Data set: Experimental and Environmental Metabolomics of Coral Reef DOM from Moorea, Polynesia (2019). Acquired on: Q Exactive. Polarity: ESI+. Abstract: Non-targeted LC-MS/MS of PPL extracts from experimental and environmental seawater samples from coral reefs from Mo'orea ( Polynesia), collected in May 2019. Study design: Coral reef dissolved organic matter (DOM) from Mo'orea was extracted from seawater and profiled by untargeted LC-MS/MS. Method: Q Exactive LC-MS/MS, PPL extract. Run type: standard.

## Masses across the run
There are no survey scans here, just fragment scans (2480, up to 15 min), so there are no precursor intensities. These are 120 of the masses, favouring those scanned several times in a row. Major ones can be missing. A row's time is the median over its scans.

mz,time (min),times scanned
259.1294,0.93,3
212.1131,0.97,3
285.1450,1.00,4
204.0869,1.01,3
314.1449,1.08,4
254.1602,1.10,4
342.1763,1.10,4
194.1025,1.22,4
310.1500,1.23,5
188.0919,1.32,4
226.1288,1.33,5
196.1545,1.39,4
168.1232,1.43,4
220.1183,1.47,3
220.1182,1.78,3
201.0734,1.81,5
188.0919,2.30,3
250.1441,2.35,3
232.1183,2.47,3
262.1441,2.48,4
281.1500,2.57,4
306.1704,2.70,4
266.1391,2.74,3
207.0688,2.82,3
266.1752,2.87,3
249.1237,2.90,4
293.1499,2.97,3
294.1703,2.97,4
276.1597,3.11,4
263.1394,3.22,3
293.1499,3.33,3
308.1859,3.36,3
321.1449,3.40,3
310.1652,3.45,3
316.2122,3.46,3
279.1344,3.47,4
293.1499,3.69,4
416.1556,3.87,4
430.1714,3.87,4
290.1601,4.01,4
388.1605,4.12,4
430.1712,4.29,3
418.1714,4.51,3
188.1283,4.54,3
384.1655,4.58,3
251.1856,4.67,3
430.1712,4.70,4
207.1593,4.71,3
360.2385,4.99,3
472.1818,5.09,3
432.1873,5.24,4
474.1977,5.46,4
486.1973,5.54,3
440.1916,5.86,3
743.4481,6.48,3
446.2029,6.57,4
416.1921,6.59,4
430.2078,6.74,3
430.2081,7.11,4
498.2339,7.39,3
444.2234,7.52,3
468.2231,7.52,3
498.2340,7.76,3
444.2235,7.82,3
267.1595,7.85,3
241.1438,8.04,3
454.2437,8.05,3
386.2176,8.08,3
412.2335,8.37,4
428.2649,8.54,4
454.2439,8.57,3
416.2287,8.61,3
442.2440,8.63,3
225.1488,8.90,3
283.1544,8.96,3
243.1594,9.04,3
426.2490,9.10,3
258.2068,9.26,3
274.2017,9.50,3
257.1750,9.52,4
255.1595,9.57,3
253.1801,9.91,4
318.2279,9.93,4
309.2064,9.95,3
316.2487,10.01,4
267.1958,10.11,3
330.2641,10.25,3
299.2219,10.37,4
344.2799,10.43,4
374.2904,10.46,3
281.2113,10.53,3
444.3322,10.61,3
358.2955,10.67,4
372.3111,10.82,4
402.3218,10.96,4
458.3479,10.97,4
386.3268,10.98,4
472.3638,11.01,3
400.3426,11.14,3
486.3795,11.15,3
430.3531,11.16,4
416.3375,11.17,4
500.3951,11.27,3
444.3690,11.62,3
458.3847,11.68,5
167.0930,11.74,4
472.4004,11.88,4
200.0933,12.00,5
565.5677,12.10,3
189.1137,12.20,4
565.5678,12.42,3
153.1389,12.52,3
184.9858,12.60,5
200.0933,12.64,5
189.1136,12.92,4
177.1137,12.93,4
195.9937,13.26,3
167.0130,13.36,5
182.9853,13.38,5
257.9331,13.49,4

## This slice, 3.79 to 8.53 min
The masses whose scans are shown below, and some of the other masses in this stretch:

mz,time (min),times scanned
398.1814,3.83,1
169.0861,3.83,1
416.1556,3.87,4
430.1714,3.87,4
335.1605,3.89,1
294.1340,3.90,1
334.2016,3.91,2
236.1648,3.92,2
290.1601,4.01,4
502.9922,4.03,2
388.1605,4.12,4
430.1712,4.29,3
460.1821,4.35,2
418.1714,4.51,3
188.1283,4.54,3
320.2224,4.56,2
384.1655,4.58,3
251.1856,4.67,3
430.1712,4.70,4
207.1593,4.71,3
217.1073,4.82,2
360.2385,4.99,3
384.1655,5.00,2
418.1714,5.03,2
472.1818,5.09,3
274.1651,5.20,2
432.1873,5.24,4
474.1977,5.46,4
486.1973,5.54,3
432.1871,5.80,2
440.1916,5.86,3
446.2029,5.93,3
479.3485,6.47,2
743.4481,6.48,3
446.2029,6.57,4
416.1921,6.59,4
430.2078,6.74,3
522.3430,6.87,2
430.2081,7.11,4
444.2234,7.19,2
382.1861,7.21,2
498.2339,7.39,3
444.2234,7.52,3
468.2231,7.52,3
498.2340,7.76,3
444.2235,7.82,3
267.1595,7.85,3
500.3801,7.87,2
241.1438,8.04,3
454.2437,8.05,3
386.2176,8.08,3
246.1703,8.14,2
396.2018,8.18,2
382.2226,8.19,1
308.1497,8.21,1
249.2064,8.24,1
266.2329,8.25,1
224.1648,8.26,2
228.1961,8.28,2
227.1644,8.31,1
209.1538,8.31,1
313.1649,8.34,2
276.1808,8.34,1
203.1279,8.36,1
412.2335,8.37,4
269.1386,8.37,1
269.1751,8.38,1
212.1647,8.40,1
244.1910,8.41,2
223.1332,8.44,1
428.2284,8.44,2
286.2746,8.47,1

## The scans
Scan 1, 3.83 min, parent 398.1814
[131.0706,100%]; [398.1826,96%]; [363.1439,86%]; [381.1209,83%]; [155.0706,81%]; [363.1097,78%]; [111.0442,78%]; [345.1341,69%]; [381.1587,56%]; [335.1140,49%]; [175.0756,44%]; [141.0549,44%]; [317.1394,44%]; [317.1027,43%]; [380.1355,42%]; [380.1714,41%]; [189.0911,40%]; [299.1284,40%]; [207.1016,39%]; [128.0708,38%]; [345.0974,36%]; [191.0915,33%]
Composition C19H28NO8+; not identified further. Estimated probability 0.97.
Peaks: m/z 111.0442 C6H7O2+ | m/z 131.0706 C6H11O3+ | m/z 141.0549 C7H9O3+ | m/z 155.0706 C8H11O3+ | m/z 175.0756 C11H11O2+ | m/z 189.0911 C12H13O2+ | m/z 191.0915 C8H15O5+ | m/z 207.1016 C12H15O3+ loss of C7H13NO5 | m/z 299.1284 C18H19O4+ | m/z 317.1027 C17H17O6+ | m/z 317.1394 C18H21O5+ | m/z 335.1140 C17H19O7+ | m/z 345.1341 C19H21O6+ loss of 2 H2O + NH3 | m/z 363.1439 C19H23O7+ loss of H2O + NH3 | m/z 380.1714 C19H26NO7+ loss of H2O | m/z 398.1826 C19H28NO8+ precursor

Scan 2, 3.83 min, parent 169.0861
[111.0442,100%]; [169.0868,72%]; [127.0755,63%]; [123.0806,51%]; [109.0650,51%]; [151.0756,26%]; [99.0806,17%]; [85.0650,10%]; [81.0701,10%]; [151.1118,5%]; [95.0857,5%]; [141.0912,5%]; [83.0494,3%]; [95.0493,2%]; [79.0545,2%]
Composition C9H13O3+; not identified further. Estimated probability 1.00.
Peaks: m/z 81.0701 C6H9+ loss of C3H4O3 | m/z 85.0650 C5H9O+ loss of C4H4O2 | m/z 95.0857 C7H11+ loss of C2H2O3 | m/z 99.0806 C6H11O+ loss of C3H2O2 | m/z 109.0650 C7H9O+ loss of C2H4O2 | m/z 111.0442 C6H7O2+ loss of C3H6O | m/z 123.0806 C8H11O+ loss of CH2O2 | m/z 127.0755 C7H11O2+ loss of C2H2O | m/z 141.0912 C8H13O2+ loss of CO | m/z 151.0756 C9H11O2+ loss of H2O | m/z 169.0868 C9H13O3+ precursor

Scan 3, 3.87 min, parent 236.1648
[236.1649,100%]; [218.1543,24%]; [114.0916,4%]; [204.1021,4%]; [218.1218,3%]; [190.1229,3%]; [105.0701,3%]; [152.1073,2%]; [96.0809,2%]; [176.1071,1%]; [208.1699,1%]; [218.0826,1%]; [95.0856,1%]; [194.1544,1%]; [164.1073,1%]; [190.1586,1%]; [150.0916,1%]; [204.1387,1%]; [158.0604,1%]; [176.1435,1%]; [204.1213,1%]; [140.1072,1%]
Composition C14H22NO2+; not identified further. Estimated probability 1.00.
Peaks: m/z 95.0856 C7H11+ loss of C7H11NO2 | m/z 96.0809 C6H10N+ loss of C8H12O2 | m/z 105.0701 C8H9+ loss of C6H13NO2 | m/z 114.0916 C6H12NO+ loss of C8H10O | m/z 152.1073 C9H14NO+ loss of C5H8O | m/z 164.1073 C10H14NO+ loss of C4H8O | m/z 176.1071 C11H14NO+ loss of C3H8O | m/z 190.1229 C12H16NO+ loss of C2H6O | m/z 194.1544 C12H20NO+ loss of C2H2O | m/z 208.1699 C13H22NO+ loss of CO | m/z 218.1543 C14H20NO+ loss of H2O | m/z 236.1649 C14H22NO2+ precursor

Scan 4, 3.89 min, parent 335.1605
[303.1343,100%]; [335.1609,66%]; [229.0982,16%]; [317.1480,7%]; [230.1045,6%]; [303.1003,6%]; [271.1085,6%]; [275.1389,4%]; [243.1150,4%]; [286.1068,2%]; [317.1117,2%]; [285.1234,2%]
Composition C17H23N2O5+; not identified further. Estimated probability 0.90.
Peaks: m/z 229.0982 C13H13N2O2+ loss of C4H10O3 | m/z 271.1085 C15H15N2O3+ | m/z 275.1389 C15H19N2O3+ loss of C2H4O2 | m/z 303.1343 C16H19N2O4+ loss of CH4O | m/z 335.1609 C17H23N2O5+ precursor

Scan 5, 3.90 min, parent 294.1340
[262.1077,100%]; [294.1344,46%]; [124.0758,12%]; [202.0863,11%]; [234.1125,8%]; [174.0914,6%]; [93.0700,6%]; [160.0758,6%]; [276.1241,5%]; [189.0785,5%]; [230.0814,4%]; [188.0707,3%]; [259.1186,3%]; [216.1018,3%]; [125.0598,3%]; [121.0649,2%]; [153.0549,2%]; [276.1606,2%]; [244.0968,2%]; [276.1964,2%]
Likely formula C15H19NO5 ([M+H]+, ion C15H20NO5+). Estimated probability 0.85.
Peaks: m/z 93.0700 C7H9+ | m/z 124.0758 C7H10NO+ loss of C8H10O4 | m/z 160.0758 C10H10NO+ loss of C5H10O4 | m/z 174.0914 C11H12NO+ loss of C4H8O4 | m/z 202.0863 C12H12NO2+ loss of C3H8O3 | m/z 230.0814 C13H12NO3+ | m/z 234.1125 C13H16NO3+ loss of C2H4O2 | m/z 262.1077 C14H16NO4+ loss of CH4O | m/z 276.1241 C15H18NO4+ loss of H2O | m/z 294.1344 C15H20NO5+ precursor

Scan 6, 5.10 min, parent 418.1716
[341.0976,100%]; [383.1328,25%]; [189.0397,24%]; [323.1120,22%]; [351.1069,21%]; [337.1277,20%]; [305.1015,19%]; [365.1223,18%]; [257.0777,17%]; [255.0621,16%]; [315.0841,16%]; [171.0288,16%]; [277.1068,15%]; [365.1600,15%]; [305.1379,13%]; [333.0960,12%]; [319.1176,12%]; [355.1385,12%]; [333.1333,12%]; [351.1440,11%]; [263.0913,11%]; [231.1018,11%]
Composition C18H28NO10+; not identified further. A better scan would help confirm this.

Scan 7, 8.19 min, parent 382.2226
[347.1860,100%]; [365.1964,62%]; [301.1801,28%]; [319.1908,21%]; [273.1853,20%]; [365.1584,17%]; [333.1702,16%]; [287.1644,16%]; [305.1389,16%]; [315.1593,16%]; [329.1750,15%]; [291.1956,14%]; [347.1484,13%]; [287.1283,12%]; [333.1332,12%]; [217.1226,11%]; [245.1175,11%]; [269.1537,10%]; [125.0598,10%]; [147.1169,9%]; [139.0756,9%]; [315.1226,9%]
Likely formula C20H28O6 ([M+NH4]+, ion C20H32NO6+). Estimated probability 0.97.
Peaks: m/z 125.0598 C7H9O2+ | m/z 139.0756 C8H11O2+ | m/z 147.1169 C11H15+ | m/z 217.1226 C14H17O2+ loss of C6H15NO4 | m/z 269.1537 C18H21O2+ | m/z 273.1853 C18H25O2+ loss of C2H7NO4 | m/z 287.1283 C17H19O4+ | m/z 287.1644 C18H23O3+ | m/z 291.1956 C18H27O3+ loss of C2H5NO3 | m/z 301.1801 C19H25O3+ | m/z 305.1389 C17H21O5+ | m/z 315.1593 C19H23O4+ | m/z 319.1908 C19H27O4+ loss of CH5NO2 | m/z 329.1750 C20H25O4+ loss of 2 H2O + NH3 | m/z 333.1702 C19H25O5+ | m/z 347.1860 C20H27O5+ loss of H2O + NH3 | m/z 365.1964 C20H29O6+ loss of NH3

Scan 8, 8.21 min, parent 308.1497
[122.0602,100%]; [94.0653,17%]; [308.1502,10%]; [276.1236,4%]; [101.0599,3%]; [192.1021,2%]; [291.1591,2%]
Composition C16H22NO5+; not identified further. Estimated probability 0.93.
Peaks: m/z 94.0653 C6H8N+ | m/z 122.0602 C7H8NO+ loss of C9H14O4 | m/z 308.1502 C16H22NO5+ precursor

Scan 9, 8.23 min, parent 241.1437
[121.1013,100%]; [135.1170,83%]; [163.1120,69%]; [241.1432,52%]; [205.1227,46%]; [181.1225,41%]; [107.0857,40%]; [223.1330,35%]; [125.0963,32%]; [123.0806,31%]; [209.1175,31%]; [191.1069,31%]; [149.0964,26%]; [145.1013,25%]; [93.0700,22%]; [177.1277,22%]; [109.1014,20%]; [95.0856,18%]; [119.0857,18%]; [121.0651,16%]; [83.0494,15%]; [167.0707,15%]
Likely formula C13H20O4 ([M+H]+, ion C13H21O4+). Estimated probability 0.95.
Peaks: m/z 83.0494 C5H7O+ loss of C8H14O3 | m/z 93.0700 C7H9+ loss of C6H12O4 | m/z 95.0856 C7H11+ loss of C6H10O4 | m/z 107.0857 C8H11+ loss of C5H10O4 | m/z 109.1014 C8H13+ loss of C5H8O4 | m/z 119.0857 C9H11+ loss of C4H10O4 | m/z 121.0651 C8H9O+ loss of C5H12O3 | m/z 121.1013 C9H13+ loss of C4H8O4 | m/z 123.0806 C8H11O+ loss of C5H10O3 | m/z 125.0963 C8H13O+ loss of C5H8O3 | m/z 135.1170 C10H15+ loss of C3H6O4 | m/z 145.1013 C11H13+ | m/z 149.0964 C10H13O+ loss of C3H8O3 | m/z 163.1120 C11H15O+ loss of C2H6O3 | m/z 167.0707 C9H11O3+ loss of C4H10O | m/z 177.1277 C12H17O+ loss of CH2O2 + H2O | m/z 181.1225 C11H17O2+ loss of C2H4O2 | m/z 191.1069 C12H15O2+ | m/z 205.1227 C13H17O2+ loss of 2 H2O | m/z 209.1175 C12H17O3+ loss of CH4O | m/z 223.1330 C13H19O3+ loss of H2O | m/z 241.1432 C13H21O4+ precursor

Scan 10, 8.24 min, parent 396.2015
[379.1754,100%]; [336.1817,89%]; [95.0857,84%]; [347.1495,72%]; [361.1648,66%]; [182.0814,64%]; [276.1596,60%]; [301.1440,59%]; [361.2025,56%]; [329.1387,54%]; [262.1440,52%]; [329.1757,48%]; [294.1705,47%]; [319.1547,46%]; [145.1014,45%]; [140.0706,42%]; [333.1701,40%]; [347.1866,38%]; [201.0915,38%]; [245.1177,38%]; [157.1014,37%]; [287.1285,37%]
Composition C20H30NO7+; not identified further. Estimated probability 0.99.
Peaks: m/z 95.0857 C7H11+ | m/z 145.1014 C11H13+ | m/z 157.1014 C12H13+ | m/z 182.0814 C9H12NO3+ | m/z 201.0915 C13H13O2+ loss of C7H17NO5 | m/z 245.1177 C15H17O3+ loss of C5H13NO4 | m/z 262.1440 C15H20NO3+ loss of C5H10O4 | m/z 276.1596 C16H22NO3+ loss of C4H8O4 | m/z 287.1285 C17H19O4+ | m/z 294.1705 C16H24NO4+ loss of C4H6O3 | m/z 301.1440 C18H21O4+ | m/z 319.1547 C18H23O5+ loss of C2H7NO2 | m/z 329.1387 C19H21O5+ | m/z 333.1701 C19H25O5+ loss of CH5NO2 | m/z 336.1817 C18H26NO5+ loss of C2H4O2 | m/z 347.1495 C19H23O6+ | m/z 361.1648 C20H25O6+ loss of H2O + NH3 | m/z 379.1754 C20H27O7+ loss of NH3

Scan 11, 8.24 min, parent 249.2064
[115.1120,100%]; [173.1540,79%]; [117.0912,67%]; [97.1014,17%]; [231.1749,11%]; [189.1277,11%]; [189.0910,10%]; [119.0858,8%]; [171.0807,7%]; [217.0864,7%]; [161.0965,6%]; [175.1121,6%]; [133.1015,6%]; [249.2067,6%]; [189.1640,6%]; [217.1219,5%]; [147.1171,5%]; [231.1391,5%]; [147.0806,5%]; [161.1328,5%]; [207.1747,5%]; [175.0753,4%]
Likely formula C13H28O4 ([M+H]+, ion C13H29O4+). Estimated probability 0.99. Class: Organooxygen compounds.
Peaks: m/z 97.1014 C7H13+ | m/z 115.1120 C7H15O+ loss of C6H14O3 | m/z 117.0912 C6H13O2+ loss of C7H16O2 | m/z 119.0858 C9H11+ | m/z 133.1015 C10H13+ | m/z 147.1171 C11H15+ | m/z 161.1328 C12H17+ | m/z 173.1540 C10H21O2+ loss of C3H8O2 | m/z 249.2067 C13H29O4+ precursor

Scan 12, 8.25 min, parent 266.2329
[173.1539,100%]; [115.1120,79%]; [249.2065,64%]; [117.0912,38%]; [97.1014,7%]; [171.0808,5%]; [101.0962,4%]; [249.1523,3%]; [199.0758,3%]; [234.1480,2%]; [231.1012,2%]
Elutes with scan 11, and the two masses fit one molecule, C13H28O4, as [M+H]+ there and [M+NH4]+ here. Likely Tri(propylene glycol) butyl ether, CCCCOCC(C)OCC(C)OCC(C)O (C13H28O4, [M+NH4]+). Estimated probability 0.71. Class: Organooxygen compounds.
Structure candidates for C13H28O4 [M+NH4]+, most likely first: Tri(propylene glycol) butyl ether, CCCCOCC(C)OCC(C)OCC(C)O 71% | 3-[3-(3-butoxypropoxy)propoxy]propan-1-ol, CCCCOCCCOCCCOCCCO 8% | none of these 21%
Peaks: m/z 97.1014 C7H13+ | m/z 101.0962 C6H13O+ | m/z 115.1120 C7H15O+ (*C(C)COCCCC) | m/z 117.0912 C6H13O2+ (*CC(C)OCC(C)O) | m/z 173.1539 C10H21O2+ (*C(C)COC(C)COCCCC) | m/z 249.2065 C13H29O4+ loss of NH3

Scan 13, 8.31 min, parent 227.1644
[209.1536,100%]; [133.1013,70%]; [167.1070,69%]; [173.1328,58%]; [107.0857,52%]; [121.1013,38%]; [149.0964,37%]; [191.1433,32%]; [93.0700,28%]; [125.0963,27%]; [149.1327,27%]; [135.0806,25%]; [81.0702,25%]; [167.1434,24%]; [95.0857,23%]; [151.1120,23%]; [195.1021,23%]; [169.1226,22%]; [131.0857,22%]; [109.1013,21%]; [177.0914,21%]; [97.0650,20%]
Composition C13H23O3+; not identified further. Estimated probability 1.00.
Peaks: m/z 81.0702 C6H9+ loss of C7H14O3 | m/z 93.0700 C7H9+ loss of C6H14O3 | m/z 95.0857 C7H11+ loss of C6H12O3 | m/z 97.0650 C6H9O+ loss of C7H14O2 | m/z 107.0857 C8H11+ loss of C5H12O3 | m/z 109.1013 C8H13+ loss of C5H10O3 | m/z 121.1013 C9H13+ loss of C4H10O3 | m/z 125.0963 C8H13O+ loss of C5H10O2 | m/z 131.0857 C10H11+ | m/z 133.1013 C10H13+ | m/z 149.0964 C10H13O+ | m/z 149.1327 C11H17+ loss of C2H6O3 | m/z 151.1120 C10H15O+ loss of C3H8O2 | m/z 167.1070 C10H15O2+ loss of C3H8O | m/z 167.1434 C11H19O+ loss of C2H4O2 | m/z 169.1226 C10H17O2+ loss of C3H6O | m/z 173.1328 C13H17+ loss of 3 H2O | m/z 191.1433 C13H19O+ loss of 2 H2O | m/z 209.1536 C13H21O2+ loss of H2O

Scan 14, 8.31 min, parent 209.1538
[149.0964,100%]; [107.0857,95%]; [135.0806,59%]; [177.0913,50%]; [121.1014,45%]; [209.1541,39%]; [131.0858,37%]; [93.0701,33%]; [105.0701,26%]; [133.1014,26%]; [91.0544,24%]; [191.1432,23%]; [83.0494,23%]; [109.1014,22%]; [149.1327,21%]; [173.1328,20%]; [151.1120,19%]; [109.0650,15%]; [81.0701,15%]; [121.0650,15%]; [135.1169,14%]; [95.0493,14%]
Composition C13H21O2+; not identified further. Estimated probability 1.00.
Peaks: m/z 81.0701 C6H9+ loss of C7H12O2 | m/z 83.0494 C5H7O+ loss of C8H14O | m/z 91.0544 C7H7+ loss of C6H14O2 | m/z 93.0701 C7H9+ loss of C6H12O2 | m/z 95.0493 C6H7O+ loss of C7H14O | m/z 105.0701 C8H9+ loss of C5H12O2 | m/z 107.0857 C8H11+ loss of C5H10O2 | m/z 109.0650 C7H9O+ loss of C6H12O | m/z 109.1014 C8H13+ loss of C5H8O2 | m/z 121.0650 C8H9O+ loss of C5H12O | m/z 121.1014 C9H13+ loss of C4H8O2 | m/z 131.0858 C10H11+ | m/z 133.1014 C10H13+ loss of C3H8O2 | m/z 135.0806 C9H11O+ loss of C4H10O | m/z 135.1169 C10H15+ loss of C3H6O2 | m/z 149.0964 C10H13O+ loss of C3H8O | m/z 149.1327 C11H17+ loss of C2H4O2 | m/z 151.1120 C10H15O+ loss of C3H6O | m/z 173.1328 C13H17+ loss of 2 H2O | m/z 191.1432 C13H19O+ loss of H2O | m/z 209.1541 C13H21O2+ precursor

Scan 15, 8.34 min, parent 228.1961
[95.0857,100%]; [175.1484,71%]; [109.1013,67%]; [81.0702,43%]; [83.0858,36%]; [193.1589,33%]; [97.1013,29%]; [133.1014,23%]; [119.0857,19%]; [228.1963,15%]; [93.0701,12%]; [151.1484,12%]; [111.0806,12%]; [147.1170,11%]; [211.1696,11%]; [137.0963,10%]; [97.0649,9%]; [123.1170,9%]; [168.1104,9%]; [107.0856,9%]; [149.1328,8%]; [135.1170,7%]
Composition C13H26NO2+; not identified further. Estimated probability 1.00. Class: Fatty Acyls.
Peaks: m/z 81.0702 C6H9+ loss of C7H17NO2 | m/z 83.0858 C6H11+ loss of C7H15NO2 | m/z 93.0701 C7H9+ | m/z 95.0857 C7H11+ loss of C6H15NO2 | m/z 97.0649 C6H9O+ loss of C7H17NO | m/z 97.1013 C7H13+ loss of C6H13NO2 | m/z 107.0856 C8H11+ | m/z 109.1013 C8H13+ loss of C5H13NO2 | m/z 111.0806 C7H11O+ loss of C6H15NO | m/z 119.0857 C9H11+ | m/z 123.1170 C9H15+ loss of C4H11NO2 | m/z 133.1014 C10H13+ | m/z 135.1170 C10H15+ | m/z 147.1170 C11H15+ | m/z 149.1328 C11H17+ | m/z 151.1484 C11H19+ loss of C2H7NO2 | m/z 175.1484 C13H19+ loss of 2 H2O + NH3 | m/z 193.1589 C13H21O+ loss of H2O + NH3 | m/z 211.1696 C13H23O2+ loss of NH3 | m/z 228.1963 C13H26NO2+ precursor

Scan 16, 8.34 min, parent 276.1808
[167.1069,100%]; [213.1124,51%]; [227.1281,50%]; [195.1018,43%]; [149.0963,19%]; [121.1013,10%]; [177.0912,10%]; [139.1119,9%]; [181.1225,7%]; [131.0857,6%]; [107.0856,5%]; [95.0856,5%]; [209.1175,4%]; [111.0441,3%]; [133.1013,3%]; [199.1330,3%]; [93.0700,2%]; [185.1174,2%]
Composition C13H26NO5+; not identified further. Estimated probability 1.00.
Peaks: m/z 95.0856 C7H11+ loss of C6H15NO5 | m/z 107.0856 C8H11+ | m/z 121.1013 C9H13+ | m/z 131.0857 C10H11+ | m/z 139.1119 C9H15O+ loss of C4H11NO4 | m/z 149.0963 C10H13O+ | m/z 167.1069 C10H15O2+ | m/z 177.0912 C11H13O2+ | m/z 181.1225 C11H17O2+ | m/z 195.1018 C11H15O3+ | m/z 209.1175 C12H17O3+ | m/z 213.1124 C11H17O4+ | m/z 227.1281 C12H19O4+

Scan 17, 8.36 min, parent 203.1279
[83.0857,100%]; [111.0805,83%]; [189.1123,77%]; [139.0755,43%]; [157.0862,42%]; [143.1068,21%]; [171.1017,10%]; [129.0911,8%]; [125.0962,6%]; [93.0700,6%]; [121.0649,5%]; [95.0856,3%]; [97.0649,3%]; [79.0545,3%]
Likely formula C10H18O4 ([M+H]+, ion C10H19O4+). Estimated probability 0.99. Class: Fatty Acyls.
Structure candidates for C10H18O4 [M+H]+, most likely first: 8-ethoxy-8-oxooctanoic acid, CCOC(=O)CCCCCCC(=O)O 18% | Dimethyl suberate, COC(=O)CCCCCCC(=O)OC 13% | Sebacic acid, O=C(O)CCCCCCCCC(=O)O 9% | COC(=O)CCCCCCCC(=O)O 8% | none of these 52%
Peaks: m/z 83.0857 C6H11+ loss of C4H8O4 | m/z 93.0700 C7H9+ | m/z 111.0805 C7H11O+ loss of C3H8O3 | m/z 121.0649 C8H9O+ | m/z 125.0962 C8H13O+ loss of C2H6O3 | m/z 129.0911 C7H13O2+ loss of C3H6O2 | m/z 139.0755 C8H11O2+ | m/z 143.1068 C8H15O2+ loss of C2H4O2 | m/z 157.0862 C8H13O3+ loss of C2H6O | m/z 171.1017 C9H15O3+ loss of CH4O | m/z 189.1123 C9H17O4+ loss of CH2

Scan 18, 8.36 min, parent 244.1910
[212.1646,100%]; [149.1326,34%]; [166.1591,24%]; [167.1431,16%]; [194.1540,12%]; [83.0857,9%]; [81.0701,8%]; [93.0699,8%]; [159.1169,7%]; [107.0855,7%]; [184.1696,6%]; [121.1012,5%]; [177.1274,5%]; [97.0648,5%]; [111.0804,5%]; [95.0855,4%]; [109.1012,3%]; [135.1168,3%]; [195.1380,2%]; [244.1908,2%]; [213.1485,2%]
Likely formula C13H25NO3 ([M+H]+, ion C13H26NO3+). Estimated probability 1.00. Class: Fatty Acyls.
Peaks: m/z 81.0701 C6H9+ loss of C7H17NO3 | m/z 83.0857 C6H11+ loss of C7H15NO3 | m/z 93.0699 C7H9+ | m/z 95.0855 C7H11+ loss of C6H15NO3 | m/z 97.0648 C6H9O+ loss of C7H17NO2 | m/z 107.0855 C8H11+ | m/z 111.0804 C7H11O+ loss of C6H15NO2 | m/z 121.1012 C9H13+ | m/z 149.1326 C11H17+ | m/z 159.1169 C12H15+ | m/z 166.1591 C11H20N+ loss of C2H6O3 | m/z 167.1431 C11H19O+ loss of C2H7NO2 | m/z 177.1274 C12H17O+ | m/z 184.1696 C11H22NO+ loss of C2H4O2 | m/z 194.1540 C12H20NO+ | m/z 212.1646 C12H22NO2+ loss of CH4O | m/z 244.1908 C13H26NO3+ precursor

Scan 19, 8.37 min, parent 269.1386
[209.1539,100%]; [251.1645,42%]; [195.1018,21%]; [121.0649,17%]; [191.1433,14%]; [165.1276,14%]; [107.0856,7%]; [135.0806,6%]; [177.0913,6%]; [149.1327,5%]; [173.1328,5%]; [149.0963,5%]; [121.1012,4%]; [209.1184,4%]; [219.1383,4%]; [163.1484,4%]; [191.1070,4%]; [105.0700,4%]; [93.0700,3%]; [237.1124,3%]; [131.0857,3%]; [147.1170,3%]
Likely formula C14H20O5 ([M+H]+, ion C14H21O5+). Estimated probability 0.90.
Peaks: m/z 107.0856 C8H11+ loss of C6H10O5 | m/z 121.0649 C8H9O+ loss of C6H12O4 | m/z 121.1012 C9H13+ loss of C5H8O5 | m/z 135.0806 C9H11O+ loss of C5H10O4 | m/z 149.0963 C10H13O+ loss of C4H8O4 | m/z 149.1327 C11H17+ loss of C3H4O5 | m/z 165.1276 C11H17O+ loss of C3H4O4 | m/z 173.1328 C13H17+ loss of CH4O5 | m/z 177.0913 C11H13O2+ loss of C3H8O3 | m/z 191.1433 C13H19O+ loss of CH2O4 | m/z 195.1018 C11H15O3+ loss of C3H6O2 | m/z 209.1184 C12H17O3+ loss of C2H4O2

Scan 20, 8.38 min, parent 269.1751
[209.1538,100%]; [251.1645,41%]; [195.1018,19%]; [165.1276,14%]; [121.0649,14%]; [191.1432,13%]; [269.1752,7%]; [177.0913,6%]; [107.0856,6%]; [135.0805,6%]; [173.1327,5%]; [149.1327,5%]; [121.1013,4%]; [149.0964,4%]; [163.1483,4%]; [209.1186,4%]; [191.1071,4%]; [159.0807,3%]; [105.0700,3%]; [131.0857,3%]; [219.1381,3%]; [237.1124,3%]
Likely formula C15H24O4 ([M+H]+, ion C15H25O4+). Estimated probability 0.93.
Peaks: m/z 107.0856 C8H11+ loss of C7H14O4 | m/z 121.0649 C8H9O+ loss of C7H16O3 | m/z 121.1013 C9H13+ loss of C6H12O4 | m/z 135.0805 C9H11O+ loss of C6H14O3 | m/z 149.0964 C10H13O+ loss of C5H12O3 | m/z 149.1327 C11H17+ loss of C4H8O4 | m/z 165.1276 C11H17O+ loss of C4H8O3 | m/z 173.1327 C13H17+ | m/z 191.1432 C13H19O+ loss of C2H6O3 | m/z 195.1018 C11H15O3+ loss of C4H10O | m/z 209.1538 C13H21O2+ loss of C2H4O2 | m/z 251.1645 C15H23O3+ loss of H2O | m/z 269.1752 C15H25O4+ precursor

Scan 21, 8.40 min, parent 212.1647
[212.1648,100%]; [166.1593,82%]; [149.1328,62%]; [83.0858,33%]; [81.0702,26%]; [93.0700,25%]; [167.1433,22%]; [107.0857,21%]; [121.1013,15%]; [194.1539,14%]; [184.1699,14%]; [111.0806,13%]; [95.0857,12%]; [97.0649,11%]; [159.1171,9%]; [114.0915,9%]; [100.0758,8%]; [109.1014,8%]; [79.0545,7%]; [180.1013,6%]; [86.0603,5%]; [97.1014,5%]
Composition C12H22NO2+; not identified further. Estimated probability 1.00.
Peaks: m/z 79.0545 C6H7+ loss of C6H15NO2 | m/z 81.0702 C6H9+ loss of C6H13NO2 | m/z 83.0858 C6H11+ loss of C6H11NO2 | m/z 86.0603 C4H8NO+ loss of C8H14O | m/z 93.0700 C7H9+ loss of C5H13NO2 | m/z 95.0857 C7H11+ loss of C5H11NO2 | m/z 97.0649 C6H9O+ loss of C6H13NO | m/z 97.1014 C7H13+ loss of C5H9NO2 | m/z 100.0758 C5H10NO+ loss of C7H12O | m/z 107.0857 C8H11+ loss of C4H11NO2 | m/z 109.1014 C8H13+ loss of C4H9NO2 | m/z 111.0806 C7H11O+ loss of C5H11NO | m/z 114.0915 C6H12NO+ loss of C6H10O | m/z 121.1013 C9H13+ loss of C3H9NO2 | m/z 149.1328 C11H17+ loss of CH5NO2 | m/z 159.1171 C12H15+ loss of 2 H2O + NH3 | m/z 166.1593 C11H20N+ loss of CH2O2 | m/z 167.1433 C11H19O+ loss of CH3NO | m/z 184.1699 C11H22NO+ loss of CO | m/z 194.1539 C12H20NO+ loss of H2O | m/z 212.1648 C12H22NO2+ precursor

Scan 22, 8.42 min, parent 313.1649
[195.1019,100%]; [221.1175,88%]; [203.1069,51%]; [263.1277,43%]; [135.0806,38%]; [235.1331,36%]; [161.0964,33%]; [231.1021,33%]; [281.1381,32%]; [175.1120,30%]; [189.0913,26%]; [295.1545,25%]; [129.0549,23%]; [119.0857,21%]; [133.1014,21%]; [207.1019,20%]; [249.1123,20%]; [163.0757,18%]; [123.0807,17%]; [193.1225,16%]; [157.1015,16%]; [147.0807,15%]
Composition C16H25O6+; not identified further. Estimated probability 1.00.
Peaks: m/z 119.0857 C9H11+ loss of C7H14O6 | m/z 123.0807 C8H11O+ loss of C8H14O5 | m/z 129.0549 C6H9O3+ loss of C10H16O3 | m/z 133.1014 C10H13+ loss of C6H12O6 | m/z 135.0806 C9H11O+ loss of C7H14O5 | m/z 147.0807 C10H11O+ loss of C6H14O5 | m/z 157.1015 C12H13+ | m/z 161.0964 C11H13O+ loss of C5H12O5 | m/z 163.0757 C10H11O2+ loss of C6H14O4 | m/z 175.1120 C12H15O+ loss of C4H10O5 | m/z 193.1225 C12H17O2+ loss of C4H8O4 | m/z 195.1019 C11H15O3+ loss of C5H10O3 | m/z 203.1069 C13H15O2+ | m/z 207.1019 C12H15O3+ loss of C4H10O3 | m/z 221.1175 C13H17O3+ loss of C3H8O3 | m/z 231.1021 C14H15O3+ | m/z 235.1331 C14H19O3+ loss of C2H6O3 | m/z 249.1123 C14H17O4+ | m/z 263.1277 C15H19O4+ | m/z 281.1381 C15H21O5+ loss of CH4O | m/z 295.1545 C16H23O5+ loss of H2O

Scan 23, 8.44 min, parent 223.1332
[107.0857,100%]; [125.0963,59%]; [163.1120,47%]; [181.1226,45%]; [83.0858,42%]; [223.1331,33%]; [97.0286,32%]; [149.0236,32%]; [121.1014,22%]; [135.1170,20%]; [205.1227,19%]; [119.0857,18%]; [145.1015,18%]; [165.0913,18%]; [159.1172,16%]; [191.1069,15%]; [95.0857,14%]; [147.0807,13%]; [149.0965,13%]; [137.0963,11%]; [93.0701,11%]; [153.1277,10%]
Composition C13H19O3+; not identified further. Estimated probability 1.00.
Peaks: m/z 83.0858 C6H11+ loss of C7H8O3 | m/z 93.0701 C7H9+ loss of C6H10O3 | m/z 95.0857 C7H11+ loss of C6H8O3 | m/z 97.0286 C5H5O2+ loss of C8H14O | m/z 107.0857 C8H11+ loss of C5H8O3 | m/z 119.0857 C9H11+ loss of C4H8O3 | m/z 121.1014 C9H13+ loss of C4H6O3 | m/z 125.0963 C8H13O+ loss of C5H6O2 | m/z 135.1170 C10H15+ loss of C3H4O3 | m/z 137.0963 C9H13O+ loss of C4H6O2 | m/z 145.1015 C11H13+ loss of C2H6O3 | m/z 147.0807 C10H11O+ loss of C3H8O2 | m/z 149.0965 C10H13O+ loss of C3H6O2 | m/z 153.1277 C10H17O+ loss of C3H2O2 | m/z 159.1172 C12H15+ loss of CH2O2 + H2O | m/z 163.1120 C11H15O+ loss of C2H4O2 | m/z 165.0913 C10H13O2+ loss of C3H6O | m/z 181.1226 C11H17O2+ loss of C2H2O | m/z 191.1069 C12H15O2+ loss of CH4O | m/z 205.1227 C13H17O2+ loss of H2O | m/z 223.1331 C13H19O3+ precursor

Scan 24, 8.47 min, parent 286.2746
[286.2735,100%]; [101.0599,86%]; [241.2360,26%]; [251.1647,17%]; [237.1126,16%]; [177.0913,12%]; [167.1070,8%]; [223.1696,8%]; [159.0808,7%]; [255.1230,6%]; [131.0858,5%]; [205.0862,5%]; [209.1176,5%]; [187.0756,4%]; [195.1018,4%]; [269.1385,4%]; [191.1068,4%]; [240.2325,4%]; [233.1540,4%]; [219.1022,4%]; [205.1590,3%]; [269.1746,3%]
Composition C17H36NO2+; not identified further. Estimated probability 0.94.
Peaks: m/z 101.0599 C5H9O2+ loss of C12H27N | m/z 240.2325 C15H30NO+ loss of C2H6O | m/z 286.2735 C17H36NO2+ precursor

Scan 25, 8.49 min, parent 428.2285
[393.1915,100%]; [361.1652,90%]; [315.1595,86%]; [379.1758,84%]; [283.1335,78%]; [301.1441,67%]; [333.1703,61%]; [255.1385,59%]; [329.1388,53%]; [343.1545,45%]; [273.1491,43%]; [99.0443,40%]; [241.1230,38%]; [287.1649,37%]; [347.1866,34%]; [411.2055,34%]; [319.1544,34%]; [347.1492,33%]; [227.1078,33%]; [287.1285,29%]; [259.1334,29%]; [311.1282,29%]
Likely formula C21H30O8 ([M+NH4]+, ion C21H34NO8+). Estimated probability 0.98.
Peaks: m/z 99.0443 C5H7O2+ | m/z 227.1078 C15H15O2+ | m/z 283.1335 C18H19O3+ | m/z 287.1649 C18H23O3+ | m/z 301.1441 C18H21O4+ | m/z 311.1282 C19H19O4+ | m/z 315.1595 C19H23O4+ | m/z 319.1544 C18H23O5+ | m/z 329.1388 C19H21O5+ | m/z 333.1703 C19H25O5+ | m/z 343.1545 C20H23O5+ | m/z 347.1492 C19H23O6+ | m/z 347.1866 C20H27O5+ | m/z 361.1652 C20H25O6+ | m/z 379.1758 C20H27O7+ | m/z 393.1915 C21H29O7+ loss of H2O + NH3

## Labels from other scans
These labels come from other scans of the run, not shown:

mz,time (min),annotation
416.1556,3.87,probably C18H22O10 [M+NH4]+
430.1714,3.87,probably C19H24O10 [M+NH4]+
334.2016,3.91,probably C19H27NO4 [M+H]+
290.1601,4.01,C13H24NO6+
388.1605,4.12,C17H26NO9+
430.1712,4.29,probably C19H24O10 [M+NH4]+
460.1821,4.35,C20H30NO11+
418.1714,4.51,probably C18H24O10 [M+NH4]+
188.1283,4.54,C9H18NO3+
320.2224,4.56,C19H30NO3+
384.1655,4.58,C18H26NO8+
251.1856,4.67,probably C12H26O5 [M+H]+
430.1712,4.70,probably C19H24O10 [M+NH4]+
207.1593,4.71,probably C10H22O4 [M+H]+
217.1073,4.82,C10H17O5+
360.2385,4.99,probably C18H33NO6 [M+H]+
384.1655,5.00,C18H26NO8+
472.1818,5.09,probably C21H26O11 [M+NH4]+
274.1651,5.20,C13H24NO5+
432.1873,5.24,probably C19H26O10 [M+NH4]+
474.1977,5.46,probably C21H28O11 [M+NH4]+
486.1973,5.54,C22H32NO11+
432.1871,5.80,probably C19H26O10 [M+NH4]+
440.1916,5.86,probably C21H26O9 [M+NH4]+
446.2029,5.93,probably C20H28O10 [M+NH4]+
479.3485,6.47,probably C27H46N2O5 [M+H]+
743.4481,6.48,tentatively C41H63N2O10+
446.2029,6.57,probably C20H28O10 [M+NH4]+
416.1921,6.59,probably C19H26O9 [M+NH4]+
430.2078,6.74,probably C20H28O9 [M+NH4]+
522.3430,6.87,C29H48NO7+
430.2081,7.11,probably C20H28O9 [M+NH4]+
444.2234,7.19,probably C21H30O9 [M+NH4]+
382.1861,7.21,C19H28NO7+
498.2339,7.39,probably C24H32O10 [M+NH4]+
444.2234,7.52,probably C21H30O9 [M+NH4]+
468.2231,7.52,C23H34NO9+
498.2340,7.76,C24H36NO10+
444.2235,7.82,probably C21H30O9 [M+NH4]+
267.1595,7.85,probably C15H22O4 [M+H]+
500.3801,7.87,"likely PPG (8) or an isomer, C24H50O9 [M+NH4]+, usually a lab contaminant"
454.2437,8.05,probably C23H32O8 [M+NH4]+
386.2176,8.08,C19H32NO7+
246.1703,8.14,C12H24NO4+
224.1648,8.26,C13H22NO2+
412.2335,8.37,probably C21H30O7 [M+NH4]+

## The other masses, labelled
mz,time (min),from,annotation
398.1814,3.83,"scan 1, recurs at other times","C19H28NO8+ (perhaps background, or a peak's tail)"
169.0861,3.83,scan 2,C9H13O3+
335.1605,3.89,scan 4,C17H23N2O5+
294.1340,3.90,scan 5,probably C15H19NO5 [M+H]+
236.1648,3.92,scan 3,C14H22NO2+
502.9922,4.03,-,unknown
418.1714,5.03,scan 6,probably C18H28NO10+
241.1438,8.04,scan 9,probably C13H20O4 [M+H]+
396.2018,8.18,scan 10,C20H30NO7+
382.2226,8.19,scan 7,probably C20H28O6 [M+NH4]+
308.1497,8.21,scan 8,C16H22NO5+
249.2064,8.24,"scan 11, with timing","probably [M+H]+ of the molecule that gives 266.2329 (likely Tri(propylene glycol) butyl ether), usually a lab contaminant"
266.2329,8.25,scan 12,"likely Tri(propylene glycol) butyl ether, C13H28O4 [M+NH4]+, usually a lab contaminant"
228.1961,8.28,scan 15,C13H26NO2+
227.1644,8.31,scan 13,C13H23O3+
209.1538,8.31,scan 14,C13H21O2+
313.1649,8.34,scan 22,C16H25O6+
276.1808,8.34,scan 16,C13H26NO5+
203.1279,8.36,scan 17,probably C10H18O4 [M+H]+
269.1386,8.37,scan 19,probably C14H20O5 [M+H]+
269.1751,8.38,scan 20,probably C15H24O4 [M+H]+
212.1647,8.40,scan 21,C12H22NO2+
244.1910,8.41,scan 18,probably C13H25NO3 [M+H]+
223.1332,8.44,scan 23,C13H19O3+
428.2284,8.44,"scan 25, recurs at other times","probably C21H30O8 [M+NH4]+ (perhaps background, or a peak's tail)"
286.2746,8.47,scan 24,C17H36NO2+

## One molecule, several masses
- At 8.25 min, 2 masses probably come from one molecule, likely Tri(propylene glycol) butyl ether (C13H28O4), usually a lab contaminant: 266.2329 [M+NH4]+ and 249.2064 [M+H]+.